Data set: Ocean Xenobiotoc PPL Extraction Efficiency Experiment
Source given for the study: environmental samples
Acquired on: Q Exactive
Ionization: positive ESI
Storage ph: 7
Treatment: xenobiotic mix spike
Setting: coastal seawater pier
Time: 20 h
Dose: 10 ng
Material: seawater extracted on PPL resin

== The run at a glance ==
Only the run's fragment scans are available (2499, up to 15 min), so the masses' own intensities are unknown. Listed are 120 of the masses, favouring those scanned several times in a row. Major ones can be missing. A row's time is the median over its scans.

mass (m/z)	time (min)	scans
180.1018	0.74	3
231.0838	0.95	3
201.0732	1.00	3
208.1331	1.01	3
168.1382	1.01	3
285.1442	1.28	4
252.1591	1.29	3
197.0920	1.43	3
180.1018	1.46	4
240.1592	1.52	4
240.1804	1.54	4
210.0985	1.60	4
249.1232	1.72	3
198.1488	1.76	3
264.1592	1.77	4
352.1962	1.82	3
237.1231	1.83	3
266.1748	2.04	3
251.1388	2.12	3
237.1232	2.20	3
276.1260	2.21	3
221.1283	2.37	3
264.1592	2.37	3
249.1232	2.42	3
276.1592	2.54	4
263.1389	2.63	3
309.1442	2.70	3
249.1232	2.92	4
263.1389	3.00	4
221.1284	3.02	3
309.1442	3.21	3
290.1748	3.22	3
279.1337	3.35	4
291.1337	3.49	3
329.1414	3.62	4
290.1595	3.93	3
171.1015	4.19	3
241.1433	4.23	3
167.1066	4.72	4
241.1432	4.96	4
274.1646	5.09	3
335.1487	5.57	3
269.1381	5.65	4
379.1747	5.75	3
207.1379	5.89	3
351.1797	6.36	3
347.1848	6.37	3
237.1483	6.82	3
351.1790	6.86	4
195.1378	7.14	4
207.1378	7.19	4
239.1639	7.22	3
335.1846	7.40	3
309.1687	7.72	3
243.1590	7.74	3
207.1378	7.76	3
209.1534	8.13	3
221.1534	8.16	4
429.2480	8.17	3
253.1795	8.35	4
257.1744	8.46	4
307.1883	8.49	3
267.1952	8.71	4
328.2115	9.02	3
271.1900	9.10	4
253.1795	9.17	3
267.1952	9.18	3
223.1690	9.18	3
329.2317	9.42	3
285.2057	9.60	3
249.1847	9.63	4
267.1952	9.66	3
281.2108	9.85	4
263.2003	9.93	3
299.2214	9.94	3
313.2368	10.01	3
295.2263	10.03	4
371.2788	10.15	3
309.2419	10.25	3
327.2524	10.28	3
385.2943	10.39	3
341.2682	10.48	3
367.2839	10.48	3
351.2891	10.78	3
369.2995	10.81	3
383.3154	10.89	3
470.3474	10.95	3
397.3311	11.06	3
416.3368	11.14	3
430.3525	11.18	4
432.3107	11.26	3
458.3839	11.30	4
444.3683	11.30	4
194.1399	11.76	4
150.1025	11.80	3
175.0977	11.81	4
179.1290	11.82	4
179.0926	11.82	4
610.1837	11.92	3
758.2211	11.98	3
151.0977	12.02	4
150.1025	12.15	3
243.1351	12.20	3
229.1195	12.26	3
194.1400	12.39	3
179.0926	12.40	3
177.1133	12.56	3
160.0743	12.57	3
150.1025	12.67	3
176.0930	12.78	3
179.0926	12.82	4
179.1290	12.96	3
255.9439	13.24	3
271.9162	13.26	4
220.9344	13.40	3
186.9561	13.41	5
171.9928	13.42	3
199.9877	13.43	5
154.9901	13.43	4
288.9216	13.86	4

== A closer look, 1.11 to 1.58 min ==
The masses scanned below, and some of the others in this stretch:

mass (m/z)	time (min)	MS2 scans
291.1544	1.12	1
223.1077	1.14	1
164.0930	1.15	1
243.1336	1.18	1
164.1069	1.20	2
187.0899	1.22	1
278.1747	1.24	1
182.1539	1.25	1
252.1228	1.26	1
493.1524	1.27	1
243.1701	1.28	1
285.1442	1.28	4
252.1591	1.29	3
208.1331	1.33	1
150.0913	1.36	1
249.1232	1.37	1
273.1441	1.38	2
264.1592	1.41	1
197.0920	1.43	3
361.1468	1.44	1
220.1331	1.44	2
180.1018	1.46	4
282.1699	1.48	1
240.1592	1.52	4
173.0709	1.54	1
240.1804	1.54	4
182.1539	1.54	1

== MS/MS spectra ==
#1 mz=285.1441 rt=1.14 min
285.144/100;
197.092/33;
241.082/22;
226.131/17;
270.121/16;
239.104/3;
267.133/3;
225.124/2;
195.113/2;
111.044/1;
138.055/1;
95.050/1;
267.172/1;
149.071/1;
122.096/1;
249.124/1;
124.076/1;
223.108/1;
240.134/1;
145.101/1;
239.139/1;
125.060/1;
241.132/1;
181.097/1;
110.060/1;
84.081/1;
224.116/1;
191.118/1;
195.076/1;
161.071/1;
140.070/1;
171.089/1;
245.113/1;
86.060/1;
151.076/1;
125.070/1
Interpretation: Level 2: Palythene | C13H20N2O5 | [M+H]+ | CC=CNC1=C(OC)C(=NCC(=O)O)CC(O)(CO)C1 Alternative with the same formula: CCC=NC1=C(OC)C(=NCC(=O)O)CC(O)(CO)C1.
Peak assignments: 285.144 = precursor; 270.121 = C12H18N2O5+•; 241.082 = C10H13N2O5+; 239.104 = C11H15N2O4+; 226.131 = C11H18N2O3+•; 197.092 = C9H13N2O3+; 195.113 = C10H15N2O2+; 138.055 = C7H8NO2+

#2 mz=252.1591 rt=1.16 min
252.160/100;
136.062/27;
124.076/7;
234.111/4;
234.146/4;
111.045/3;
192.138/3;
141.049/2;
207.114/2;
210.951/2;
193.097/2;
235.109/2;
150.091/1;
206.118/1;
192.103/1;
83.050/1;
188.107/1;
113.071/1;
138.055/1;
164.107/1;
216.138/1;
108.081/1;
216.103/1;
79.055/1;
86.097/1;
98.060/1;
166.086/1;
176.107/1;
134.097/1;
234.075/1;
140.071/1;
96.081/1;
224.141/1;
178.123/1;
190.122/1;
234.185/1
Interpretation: Best ion formula, uncertain: C14H22NO3+. This scan alone may not settle the call.

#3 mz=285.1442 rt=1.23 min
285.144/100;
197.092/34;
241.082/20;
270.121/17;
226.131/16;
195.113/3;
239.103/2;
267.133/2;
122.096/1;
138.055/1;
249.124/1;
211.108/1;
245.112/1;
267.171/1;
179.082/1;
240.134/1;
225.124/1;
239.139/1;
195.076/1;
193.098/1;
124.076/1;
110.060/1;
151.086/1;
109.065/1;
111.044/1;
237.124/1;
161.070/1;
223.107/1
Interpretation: [M+H]+ of C13H20N2O5: Palythene, CC=CNC1=C(OC)C(=NCC(=O)O)CC(O)(CO)C1. Confidence 0.98.
Peak assignments: 285.144 = precursor; 270.121 = C12H18N2O5+•; 241.082 = C10H13N2O5+; 239.103 = C11H15N2O4+; 226.131 = C11H18N2O3+•; 197.092 = C9H13N2O3+; 195.113 = C10H15N2O2+
Ranked candidates for C13H20N2O5 [M+H]+: Palythene, CC=CNC1=C(OC)C(=NCC(=O)O)CC(O)(CO)C1 (98%); none of these (2%)

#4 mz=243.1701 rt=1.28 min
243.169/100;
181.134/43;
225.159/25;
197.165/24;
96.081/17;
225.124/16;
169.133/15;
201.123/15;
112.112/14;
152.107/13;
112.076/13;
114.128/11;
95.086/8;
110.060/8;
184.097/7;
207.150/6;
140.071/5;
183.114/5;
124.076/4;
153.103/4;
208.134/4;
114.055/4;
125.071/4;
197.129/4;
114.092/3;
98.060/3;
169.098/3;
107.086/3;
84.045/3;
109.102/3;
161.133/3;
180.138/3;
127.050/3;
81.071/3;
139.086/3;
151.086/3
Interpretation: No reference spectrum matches. Formula: undetermined. Mass differences fit H2O to 225.159, C3H6 to 201.123, CH2O2 to 197.165, C3H9NO2 to 152.107. Low-mass fragments fit 161.133 C12H17+, 153.103 C8H13N2O+, 152.107 C9H14NO+, 140.071 C7H10NO2+, 127.050 C5H7N2O2+, 125.071 C6H9N2O+, 124.076 C7H10NO+, 114.128 C7H16N+, 114.092 C6H12NO+, 114.055 C5H8NO2+, 112.112 C7H14N+, 112.076 C6H10NO+, 110.060 C6H8NO+, 109.102 C8H13+, 107.086 C8H11+, 98.060 C5H8NO+, 96.081 C6H10N+, 95.086 C7H11+.

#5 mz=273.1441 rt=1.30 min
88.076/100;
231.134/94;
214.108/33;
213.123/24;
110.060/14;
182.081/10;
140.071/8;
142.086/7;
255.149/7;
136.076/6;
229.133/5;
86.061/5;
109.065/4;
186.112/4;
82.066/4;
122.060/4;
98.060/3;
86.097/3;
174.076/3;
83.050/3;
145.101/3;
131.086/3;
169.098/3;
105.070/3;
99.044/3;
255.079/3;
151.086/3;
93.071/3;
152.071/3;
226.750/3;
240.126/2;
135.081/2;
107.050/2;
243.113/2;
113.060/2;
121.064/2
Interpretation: Ion formula C12H21N2O5+; adduct and structure open. Confidence 0.99.
Peak assignments: 231.134 = C10H19N2O4+; 214.108 = C10H16NO4+; 213.123 = C10H17N2O3+; 186.112 = C9H16NO3+; 182.081 = C9H12NO3+; 142.086 = C7H12NO2+; 140.071 = C7H10NO2+; 136.076 = C8H10NO+; 110.060 = C6H8NO+; 109.065 = C7H9O+; 88.076 = C4H10NO+; 86.061 = C4H8NO+

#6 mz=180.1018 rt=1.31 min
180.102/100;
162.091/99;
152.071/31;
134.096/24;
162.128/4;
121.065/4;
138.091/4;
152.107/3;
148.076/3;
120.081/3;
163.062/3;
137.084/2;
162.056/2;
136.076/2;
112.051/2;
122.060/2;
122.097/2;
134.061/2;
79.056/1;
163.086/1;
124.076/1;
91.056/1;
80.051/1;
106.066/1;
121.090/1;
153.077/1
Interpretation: Likely formula C10H13NO2 ([M+H]+, ion C10H14NO2+). Confidence 0.82.
Peak assignments: 180.102 = precursor; 162.091 = C10H12NO+; 152.071 = C8H10NO2+; 134.096 = C9H12N+

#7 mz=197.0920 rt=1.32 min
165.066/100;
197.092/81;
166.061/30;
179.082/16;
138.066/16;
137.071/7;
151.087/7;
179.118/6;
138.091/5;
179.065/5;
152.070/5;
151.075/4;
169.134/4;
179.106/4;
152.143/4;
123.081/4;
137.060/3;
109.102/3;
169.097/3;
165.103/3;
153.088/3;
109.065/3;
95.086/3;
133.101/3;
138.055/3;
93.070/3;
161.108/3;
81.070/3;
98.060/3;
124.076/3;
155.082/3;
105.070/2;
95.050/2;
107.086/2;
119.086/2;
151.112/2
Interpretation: Ion formula C9H13N2O3+; adduct and structure open. Possibly formed in the source. Confidence 0.98.
Peak assignments: 197.092 = precursor; 179.082 = C9H11N2O2+; 165.066 = C8H9N2O2+; 152.070 = C8H10NO2+; 151.087 = C8H11N2O+; 138.091 = C8H12NO+; 137.071 = C7H9N2O+

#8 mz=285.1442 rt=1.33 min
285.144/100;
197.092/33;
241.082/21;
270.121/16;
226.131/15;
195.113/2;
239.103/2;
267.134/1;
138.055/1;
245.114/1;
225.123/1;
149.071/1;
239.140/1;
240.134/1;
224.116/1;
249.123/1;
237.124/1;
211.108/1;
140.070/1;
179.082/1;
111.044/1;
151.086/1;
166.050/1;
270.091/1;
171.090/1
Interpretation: Level 2: Palythene | C13H20N2O5 | [M+H]+ | CC=CNC1=C(OC)C(=NCC(=O)O)CC(O)(CO)C1 Ambiguous: CCC=NC1=C(OC)C(=NCC(=O)O)CC(O)(CO)C1 fits too.
Peak assignments: 285.144 = precursor; 270.121 = C12H18N2O5+•; 267.134 = C13H19N2O4+; 241.082 = C10H13N2O5+; 239.103 = C11H15N2O4+; 226.131 = C11H18N2O3+•; 197.092 = C9H13N2O3+; 195.113 = C10H15N2O2+; 179.082 = C9H11N2O2+; 138.055 = C7H8NO2+

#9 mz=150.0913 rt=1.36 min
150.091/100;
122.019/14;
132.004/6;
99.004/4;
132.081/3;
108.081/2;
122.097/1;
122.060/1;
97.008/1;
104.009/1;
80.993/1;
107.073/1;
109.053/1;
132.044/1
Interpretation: Best ion formula, uncertain: C9H12NO+.

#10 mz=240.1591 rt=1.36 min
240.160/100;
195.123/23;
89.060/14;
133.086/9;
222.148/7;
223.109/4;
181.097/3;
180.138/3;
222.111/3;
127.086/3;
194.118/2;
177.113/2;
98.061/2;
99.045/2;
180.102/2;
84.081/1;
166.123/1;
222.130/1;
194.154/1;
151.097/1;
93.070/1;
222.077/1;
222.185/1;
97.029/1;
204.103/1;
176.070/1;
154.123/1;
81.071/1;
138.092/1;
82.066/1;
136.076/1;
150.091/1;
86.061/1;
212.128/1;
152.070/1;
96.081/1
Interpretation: Best ion formula, uncertain: C13H22NO3+. This scan alone may not settle the call.

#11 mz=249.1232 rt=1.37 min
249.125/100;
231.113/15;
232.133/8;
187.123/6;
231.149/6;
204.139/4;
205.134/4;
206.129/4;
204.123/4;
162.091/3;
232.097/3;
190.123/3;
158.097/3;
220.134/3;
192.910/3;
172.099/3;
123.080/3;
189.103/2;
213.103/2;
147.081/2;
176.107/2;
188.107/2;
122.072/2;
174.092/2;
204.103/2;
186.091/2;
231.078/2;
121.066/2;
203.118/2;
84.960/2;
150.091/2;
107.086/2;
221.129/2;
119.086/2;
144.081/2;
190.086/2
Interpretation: Ion formula C13H17N2O3+; adduct and structure open. Confidence 0.97.
Peak assignments: 249.125 = precursor; 232.097 = C13H14NO3+; 231.113 = C13H15N2O2+; 221.129 = C12H17N2O2+; 213.103 = C13H13N2O+; 205.134 = C12H17N2O+; 204.103 = C12H14NO2+; 203.118 = C12H15N2O+; 190.123 = C12H16NO+; 189.103 = C11H13N2O+; 188.107 = C12H14NO+; 187.123 = C12H15N2+; 186.091 = C12H12NO+; 176.107 = C11H14NO+; 174.092 = C11H12NO+; 172.099 = C11H12N2+•; 162.091 = C10H12NO+; 158.097 = C11H12N+; 150.091 = C9H12NO+; 147.081 = C10H11O+; 144.081 = C10H10N+; 122.072 = C8H10O+•; 121.066 = C8H9O+; 119.086 = C9H11+; 107.086 = C8H11+

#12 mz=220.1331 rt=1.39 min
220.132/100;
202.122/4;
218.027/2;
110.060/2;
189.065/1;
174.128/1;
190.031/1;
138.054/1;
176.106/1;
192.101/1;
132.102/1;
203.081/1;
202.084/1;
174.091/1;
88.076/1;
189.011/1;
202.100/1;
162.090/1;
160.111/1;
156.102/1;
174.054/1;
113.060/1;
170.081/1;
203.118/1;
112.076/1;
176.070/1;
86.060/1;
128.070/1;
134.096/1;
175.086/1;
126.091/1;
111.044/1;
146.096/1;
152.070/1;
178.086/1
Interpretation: Best ion formula, uncertain: C13H18NO2+.

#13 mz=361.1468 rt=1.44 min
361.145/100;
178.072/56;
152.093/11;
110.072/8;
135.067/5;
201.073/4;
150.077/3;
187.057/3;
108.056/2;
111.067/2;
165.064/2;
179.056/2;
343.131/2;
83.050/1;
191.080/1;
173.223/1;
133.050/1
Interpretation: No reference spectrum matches. Formula: undetermined. Low-mass fragments fit 152.093 C6H10N5+, 135.067 C6H7N4+, 110.072 C5H8N3+.

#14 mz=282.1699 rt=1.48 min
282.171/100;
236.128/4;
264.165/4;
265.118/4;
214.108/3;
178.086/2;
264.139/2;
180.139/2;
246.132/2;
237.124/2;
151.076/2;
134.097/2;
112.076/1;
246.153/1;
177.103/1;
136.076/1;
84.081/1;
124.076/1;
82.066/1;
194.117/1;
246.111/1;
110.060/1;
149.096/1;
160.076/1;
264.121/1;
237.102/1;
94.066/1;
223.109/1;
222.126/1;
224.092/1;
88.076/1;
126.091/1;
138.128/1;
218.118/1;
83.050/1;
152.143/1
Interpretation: Likely formula C15H23NO4 ([M+H]+, ion C15H24NO4+). Confidence 0.87.
Peak assignments: 282.171 = precursor; 236.128 = C13H18NO3+; 224.092 = C11H14NO4+; 222.126 = C13H18O3+•; 218.118 = C13H16NO2+; 214.108 = C10H16NO4+; 180.139 = C11H18NO+; 178.086 = C10H12NO2+; 152.143 = C10H18N+; 151.076 = C9H11O2+; 149.096 = C10H13O+; 138.128 = C9H16N+; 136.076 = C8H10NO+; 134.097 = C9H12N+; 126.091 = C7H12NO+; 124.076 = C7H10NO+; 112.076 = C6H10NO+; 110.060 = C6H8NO+; 94.066 = C6H8N+; 88.076 = C4H10NO+; 84.081 = C5H10N+; 83.050 = C5H7O+; 82.066 = C5H8N+
Ranked candidates for C15H23NO4 [M+H]+: ethyl 4-[bis(2-hydroxypropyl)amino]benzoate, CCOC(=O)c1ccc(N(CC(C)O)CC(C)O)cc1 (46%); none of these (54%)

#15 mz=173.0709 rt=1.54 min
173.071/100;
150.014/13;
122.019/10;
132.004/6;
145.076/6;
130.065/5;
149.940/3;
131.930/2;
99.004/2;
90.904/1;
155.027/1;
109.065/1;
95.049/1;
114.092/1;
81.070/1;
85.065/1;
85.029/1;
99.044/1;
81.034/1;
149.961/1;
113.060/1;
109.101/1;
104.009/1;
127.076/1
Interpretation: Best ion formula, uncertain: C10H9N2O+. The call may need more than this one scan.

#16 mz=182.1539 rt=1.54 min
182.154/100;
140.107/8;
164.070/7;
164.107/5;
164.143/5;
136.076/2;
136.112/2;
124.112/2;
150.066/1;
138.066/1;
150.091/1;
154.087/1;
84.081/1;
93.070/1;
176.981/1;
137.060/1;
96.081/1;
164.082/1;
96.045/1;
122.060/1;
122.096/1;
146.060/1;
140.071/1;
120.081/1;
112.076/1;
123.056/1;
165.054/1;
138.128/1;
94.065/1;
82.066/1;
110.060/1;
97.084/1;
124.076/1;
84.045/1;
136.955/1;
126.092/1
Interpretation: Best ion formula, uncertain: C11H20NO+.

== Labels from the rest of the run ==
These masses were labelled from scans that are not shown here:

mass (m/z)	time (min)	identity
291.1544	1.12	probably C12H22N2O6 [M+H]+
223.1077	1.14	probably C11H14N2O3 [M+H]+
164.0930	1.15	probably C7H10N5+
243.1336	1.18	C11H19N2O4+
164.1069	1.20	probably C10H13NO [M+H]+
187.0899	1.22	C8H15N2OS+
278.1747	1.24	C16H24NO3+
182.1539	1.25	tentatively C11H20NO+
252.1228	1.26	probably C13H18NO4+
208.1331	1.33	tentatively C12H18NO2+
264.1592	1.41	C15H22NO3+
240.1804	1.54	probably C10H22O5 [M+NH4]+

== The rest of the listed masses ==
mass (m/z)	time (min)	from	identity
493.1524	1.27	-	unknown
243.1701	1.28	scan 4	unknown
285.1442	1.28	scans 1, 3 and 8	putatively Palythene or an isomer, C13H20N2O5 [M+H]+
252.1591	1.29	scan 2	tentatively C14H22NO3+
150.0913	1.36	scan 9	tentatively C9H12NO+
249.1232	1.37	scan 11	C13H17N2O3+
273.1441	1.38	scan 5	C12H21N2O5+
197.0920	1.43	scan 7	C9H13N2O3+
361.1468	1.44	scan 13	unknown
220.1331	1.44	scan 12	tentatively C13H18NO2+
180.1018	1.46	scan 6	probably C10H13NO2 [M+H]+
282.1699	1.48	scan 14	probably C15H23NO4 [M+H]+
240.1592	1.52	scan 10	tentatively C13H22NO3+
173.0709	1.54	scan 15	tentatively C10H9N2O+
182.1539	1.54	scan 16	tentatively C11H20NO+